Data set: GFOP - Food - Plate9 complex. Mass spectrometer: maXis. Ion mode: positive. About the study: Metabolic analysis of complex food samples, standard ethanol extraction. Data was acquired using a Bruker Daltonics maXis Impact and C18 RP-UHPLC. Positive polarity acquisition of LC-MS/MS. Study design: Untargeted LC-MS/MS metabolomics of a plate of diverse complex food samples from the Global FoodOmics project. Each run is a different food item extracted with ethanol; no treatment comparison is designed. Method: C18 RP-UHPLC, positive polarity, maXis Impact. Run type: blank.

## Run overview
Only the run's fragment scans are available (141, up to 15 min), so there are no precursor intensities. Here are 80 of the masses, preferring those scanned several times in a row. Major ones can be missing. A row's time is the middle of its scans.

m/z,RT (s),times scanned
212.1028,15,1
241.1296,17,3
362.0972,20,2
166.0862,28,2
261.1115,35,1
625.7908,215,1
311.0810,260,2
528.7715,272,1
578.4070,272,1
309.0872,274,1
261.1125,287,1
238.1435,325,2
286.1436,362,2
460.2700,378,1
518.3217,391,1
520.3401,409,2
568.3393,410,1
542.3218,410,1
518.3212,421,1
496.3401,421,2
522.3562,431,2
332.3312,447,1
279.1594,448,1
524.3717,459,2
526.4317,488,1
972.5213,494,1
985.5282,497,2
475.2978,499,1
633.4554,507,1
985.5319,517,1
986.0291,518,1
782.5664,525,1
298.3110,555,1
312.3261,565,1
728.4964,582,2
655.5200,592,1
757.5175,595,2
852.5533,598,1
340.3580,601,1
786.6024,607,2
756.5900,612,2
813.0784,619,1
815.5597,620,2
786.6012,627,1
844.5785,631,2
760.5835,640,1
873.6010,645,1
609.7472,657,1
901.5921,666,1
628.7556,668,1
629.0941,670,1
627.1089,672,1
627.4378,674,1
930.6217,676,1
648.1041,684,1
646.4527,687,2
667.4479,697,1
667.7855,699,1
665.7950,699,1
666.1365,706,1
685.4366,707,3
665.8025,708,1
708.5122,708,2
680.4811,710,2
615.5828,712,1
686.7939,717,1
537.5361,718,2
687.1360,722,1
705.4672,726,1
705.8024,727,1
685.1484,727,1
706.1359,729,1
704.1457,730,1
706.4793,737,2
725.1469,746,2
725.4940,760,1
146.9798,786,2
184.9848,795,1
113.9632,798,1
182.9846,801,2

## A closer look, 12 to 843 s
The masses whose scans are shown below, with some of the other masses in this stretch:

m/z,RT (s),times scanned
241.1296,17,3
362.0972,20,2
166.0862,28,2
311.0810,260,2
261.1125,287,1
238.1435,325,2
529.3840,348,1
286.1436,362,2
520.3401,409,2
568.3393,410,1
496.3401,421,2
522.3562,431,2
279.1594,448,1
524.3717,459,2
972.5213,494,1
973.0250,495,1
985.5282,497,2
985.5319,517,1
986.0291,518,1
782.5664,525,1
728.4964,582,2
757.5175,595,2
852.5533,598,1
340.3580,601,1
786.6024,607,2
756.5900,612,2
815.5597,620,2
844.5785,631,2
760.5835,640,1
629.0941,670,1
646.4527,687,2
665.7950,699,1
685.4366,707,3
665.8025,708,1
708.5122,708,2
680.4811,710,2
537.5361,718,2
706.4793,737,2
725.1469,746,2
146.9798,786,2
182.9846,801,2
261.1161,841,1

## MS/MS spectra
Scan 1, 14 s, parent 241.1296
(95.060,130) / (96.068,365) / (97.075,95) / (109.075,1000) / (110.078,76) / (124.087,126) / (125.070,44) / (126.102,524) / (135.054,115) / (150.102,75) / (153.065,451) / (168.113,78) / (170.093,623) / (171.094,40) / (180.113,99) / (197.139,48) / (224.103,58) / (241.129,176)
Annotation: C10H16N4O3, seen as [M+H]+. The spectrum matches Anserine, Cn1cncc1CC(N=C(O)CCN)C(=O)O (MSI level 2). Stereochemistry is not determined. Belongs to Peptidomimetics.
Peak assignments: 241.129 precursor | 224.103 C10H14N3O3+ (NH3 lost) | 197.139 C9H17N4O+ (CO2 lost) | 180.113 C9H14N3O+ (CH3NO2 lost) | 170.093 C7H12N3O2+ (C3H5NO lost) | 168.113 C8H14N3O+ (C2H3NO2 lost) | 153.065 C7H9N2O2+ from *C(Cc1cncn1C)C(=O)O | 150.102 C8H12N3+ (C2H5NO3 lost) | 135.054 C7H7N2O+ (C3H10N2O2 lost) | 126.102 C6H12N3+ (C4H5NO3 lost) | 125.070 C6H9N2O+ (C4H8N2O2 lost) | 124.087 C6H10N3+ (C4H7NO3 lost) | 109.075 C6H9N2+ (C4H8N2O3 lost) | 97.075 C5H9N2+ from *Cc1cncn1C | 95.060 C5H7N2+ from *Cc1cncn1C

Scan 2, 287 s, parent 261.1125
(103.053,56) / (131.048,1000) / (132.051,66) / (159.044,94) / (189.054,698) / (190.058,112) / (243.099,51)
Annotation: C15H17O4+; most likely C15H16O4 as [M+H]+. No structure assigned. Estimated probability 0.74. Likely class: Coumarins and derivatives.
Peak assignments: 189.054 C11H9O3+ (C4H8O lost) | 159.044 C10H7O2+ (C5H10O2 lost) | 131.048 C9H7O+ (C6H10O3 lost)
Structure candidates, most likely first: Meranzin, COc1ccc2ccc(=O)oc2c1CC(O)C(C)(C)O as [M+H-H2O]+ (0.13) | Isomeranzin, COc1ccc2ccc(=O)oc2c1CC(=O)C(C)C as [M+H]+ (0.09) | Meranzin, COc1ccc2ccc(=O)oc2c1CC1OC1(C)C as [M+H]+ (0.08) | something else (0.70)

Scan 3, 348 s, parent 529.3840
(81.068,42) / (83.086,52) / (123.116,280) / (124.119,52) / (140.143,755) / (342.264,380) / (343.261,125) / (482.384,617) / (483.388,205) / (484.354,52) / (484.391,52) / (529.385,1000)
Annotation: Ion formula probably C28H53N2O7+. Estimated probability 0.58.
Peak assignments: 529.385 precursor | 342.264 C19H36NO4+ (C9H17NO3 lost) | 140.143 C9H18N+ | 123.116 C9H15+ | 83.086 C6H11+

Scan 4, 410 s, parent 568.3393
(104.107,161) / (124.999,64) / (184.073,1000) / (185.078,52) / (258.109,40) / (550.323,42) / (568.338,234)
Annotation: [M+H]+ of LPC 22:6, C30H50NO7P (rule-based lipid annotation).
Peak assignments: 568.338 precursor | 258.109 C8H21NO6P+ | 184.073 C5H15NO4P+ | 124.999 C2H6O4P+ | 104.107 C5H14NO+

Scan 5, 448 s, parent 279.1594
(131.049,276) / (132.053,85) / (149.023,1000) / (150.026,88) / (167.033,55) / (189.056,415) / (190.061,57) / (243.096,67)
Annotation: C16H23O4+; most likely C16H22O4 as [M+H]+. No structure assigned. Estimated probability 0.95. Likely class: Benzene and substituted derivatives.
Peak assignments: 167.033 C8H7O4+ (C8H16 lost) | 149.023 C8H5O3+ (C8H18O lost) | 131.049 C9H7O+ (C7H16O3 lost)
Structure candidates for C16H22O4 [M+H]+, most likely first: Octyl hydrogen phthalate, CCCCCCCCOC(=O)c1ccccc1C(=O)O (0.28) | Diisobutyl phthalate, CC(C)COC(=O)c1ccccc1C(=O)OCC(C)C (0.04) | something else (0.68)

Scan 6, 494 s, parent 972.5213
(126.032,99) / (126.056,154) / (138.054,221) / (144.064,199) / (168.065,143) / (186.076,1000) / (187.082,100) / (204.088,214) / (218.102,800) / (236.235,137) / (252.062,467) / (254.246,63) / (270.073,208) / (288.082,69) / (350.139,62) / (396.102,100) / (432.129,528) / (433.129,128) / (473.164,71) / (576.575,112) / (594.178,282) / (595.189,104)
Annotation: Low-mass fragments fit 168.065 C8H10NO3+, 138.054 C7H8NO2+. Formula: undetermined. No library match.

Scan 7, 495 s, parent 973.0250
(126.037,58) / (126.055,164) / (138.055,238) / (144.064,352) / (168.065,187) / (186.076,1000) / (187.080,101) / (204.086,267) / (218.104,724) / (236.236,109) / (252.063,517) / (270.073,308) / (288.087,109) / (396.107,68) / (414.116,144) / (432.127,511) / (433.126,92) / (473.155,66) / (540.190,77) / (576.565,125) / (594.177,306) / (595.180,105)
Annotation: Low-mass fragments fit 168.065 C8H10NO3+, 144.064 C6H10NO3+, 138.055 C7H8NO2+, 126.055 C6H8NO2+. Formula: undetermined. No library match.

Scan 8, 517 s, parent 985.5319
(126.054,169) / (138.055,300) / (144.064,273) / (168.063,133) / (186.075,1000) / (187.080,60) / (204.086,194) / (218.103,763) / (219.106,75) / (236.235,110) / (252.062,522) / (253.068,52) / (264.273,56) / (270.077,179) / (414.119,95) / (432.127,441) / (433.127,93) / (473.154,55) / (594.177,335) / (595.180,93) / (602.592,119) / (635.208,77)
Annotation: Low-mass fragments fit 144.064 C6H10NO3+, 138.055 C7H8NO2+. Formula: undetermined. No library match.

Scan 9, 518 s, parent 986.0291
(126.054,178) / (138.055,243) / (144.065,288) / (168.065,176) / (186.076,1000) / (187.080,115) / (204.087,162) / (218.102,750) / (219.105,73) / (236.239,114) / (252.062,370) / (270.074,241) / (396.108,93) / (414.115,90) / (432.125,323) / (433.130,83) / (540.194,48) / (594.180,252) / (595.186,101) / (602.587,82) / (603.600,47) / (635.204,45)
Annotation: Low-mass fragments fit 168.065 C8H10NO3+, 144.065 C6H10NO3+, 138.055 C7H8NO2+. Formula: undetermined. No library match.

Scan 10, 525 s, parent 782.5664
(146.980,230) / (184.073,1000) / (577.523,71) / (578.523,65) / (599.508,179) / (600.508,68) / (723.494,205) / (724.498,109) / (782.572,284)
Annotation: Composition C42H82NNaO8P+; not identified further. Estimated probability 0.97.
Peak assignments: 782.572 precursor | 723.494 C39H73NaO8P+ (C3H9N lost) | 146.980 C2H5NaO4P+

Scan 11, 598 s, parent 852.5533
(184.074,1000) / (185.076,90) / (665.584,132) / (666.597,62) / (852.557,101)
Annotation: Lipid: PC 42:11 (C50H78NO8P, [M+H]+). Only the total of carbons and double bonds is known.
Peak assignments: 852.557 precursor | 666.597 C48H76N+ (C2H3O8P lost) | 184.074 C5H15NO4P+

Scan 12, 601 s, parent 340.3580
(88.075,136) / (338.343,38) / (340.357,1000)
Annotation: C22H46NO+; most likely C22H45NO as [M+H]+. No structure assigned. Estimated probability 0.93.
Peak assignments: 340.357 precursor | 88.075 C4H10NO+
Structure candidates for C22H45NO [M+H]+, most likely first: 4-octadecylmorpholine, CCCCCCCCCCCCCCCCCCN1CCOCC1 (0.15) | N-octadecylbutanamide, CCCCCCCCCCCCCCCCCCNC(=O)CCC (0.04) | something else (0.81)

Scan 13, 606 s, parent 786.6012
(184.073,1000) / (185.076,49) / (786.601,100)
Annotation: Level 3: PC 36:2 | C44H84NO8P | [M+H]+. Sum composition; the individual chains are not resolved.
Peak assignments: 786.601 precursor | 184.073 C5H15NO4P+

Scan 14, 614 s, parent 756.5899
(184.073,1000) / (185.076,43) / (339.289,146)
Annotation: Composition C43H83NO7P+; not identified further. Estimated probability 0.99.
Peak assignments: 339.289 C21H39O3+ | 184.073 C5H15NO4P+

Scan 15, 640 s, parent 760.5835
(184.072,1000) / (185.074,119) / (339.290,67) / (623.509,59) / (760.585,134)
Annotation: Level 3: PC 34:1 | C42H82NO8P | [M+H]+. Only the total of carbons and double bonds is known.
Peak assignments: 760.585 precursor | 184.072 C5H15NO4P+

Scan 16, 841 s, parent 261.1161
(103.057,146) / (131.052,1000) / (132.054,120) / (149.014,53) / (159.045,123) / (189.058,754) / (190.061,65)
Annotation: Candidate ion formulas, none certain: C12H21O4S+, score 0.09. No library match.

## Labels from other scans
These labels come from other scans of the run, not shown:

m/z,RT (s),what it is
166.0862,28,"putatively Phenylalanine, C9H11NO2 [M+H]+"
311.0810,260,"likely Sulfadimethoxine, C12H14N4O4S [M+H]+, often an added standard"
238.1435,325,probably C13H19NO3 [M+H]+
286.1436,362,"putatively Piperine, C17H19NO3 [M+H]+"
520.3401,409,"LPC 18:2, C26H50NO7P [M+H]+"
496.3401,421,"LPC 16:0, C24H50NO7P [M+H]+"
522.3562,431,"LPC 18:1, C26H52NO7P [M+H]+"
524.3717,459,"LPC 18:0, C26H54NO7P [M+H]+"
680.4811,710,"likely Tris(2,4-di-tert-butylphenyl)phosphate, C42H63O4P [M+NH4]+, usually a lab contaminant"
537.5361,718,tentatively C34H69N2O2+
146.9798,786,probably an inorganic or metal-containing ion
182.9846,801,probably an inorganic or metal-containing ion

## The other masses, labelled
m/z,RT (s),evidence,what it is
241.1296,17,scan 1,"putatively Anserine, C10H16N4O3 [M+H]+"
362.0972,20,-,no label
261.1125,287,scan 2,probably C15H16O4 [M+H]+
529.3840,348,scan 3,tentatively C28H53N2O7+
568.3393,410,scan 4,"LPC 22:6, C30H50NO7P [M+H]+"
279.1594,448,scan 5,probably C16H22O4 [M+H]+
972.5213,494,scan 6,no label
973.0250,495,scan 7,no label
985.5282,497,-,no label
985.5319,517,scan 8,no label
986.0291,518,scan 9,no label
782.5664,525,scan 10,C42H82NNaO8P+
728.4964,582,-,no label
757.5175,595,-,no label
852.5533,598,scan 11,"PC 42:11, C50H78NO8P [M+H]+"
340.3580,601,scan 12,probably C22H45NO [M+H]+
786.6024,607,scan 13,"PC 36:2, C44H84NO8P [M+H]+"
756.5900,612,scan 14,C43H83NO7P+
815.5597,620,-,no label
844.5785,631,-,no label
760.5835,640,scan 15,"PC 34:1, C42H82NO8P [M+H]+"
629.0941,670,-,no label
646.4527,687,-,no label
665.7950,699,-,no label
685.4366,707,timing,"probably [M+Na]+ of the molecule that gives 680.4811 (likely Tris(2,4-di-tert-butylphenyl)phosphate), usually a lab contaminant"
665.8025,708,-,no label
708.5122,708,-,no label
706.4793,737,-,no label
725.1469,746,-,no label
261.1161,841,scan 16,no label

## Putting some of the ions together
- At 710 s, 2 masses probably come from one molecule, likely Tris(2,4-di-tert-butylphenyl)phosphate (C42H63O4P), usually a lab contaminant: 680.4811 [M+NH4]+ and 685.4366 [M+Na]+.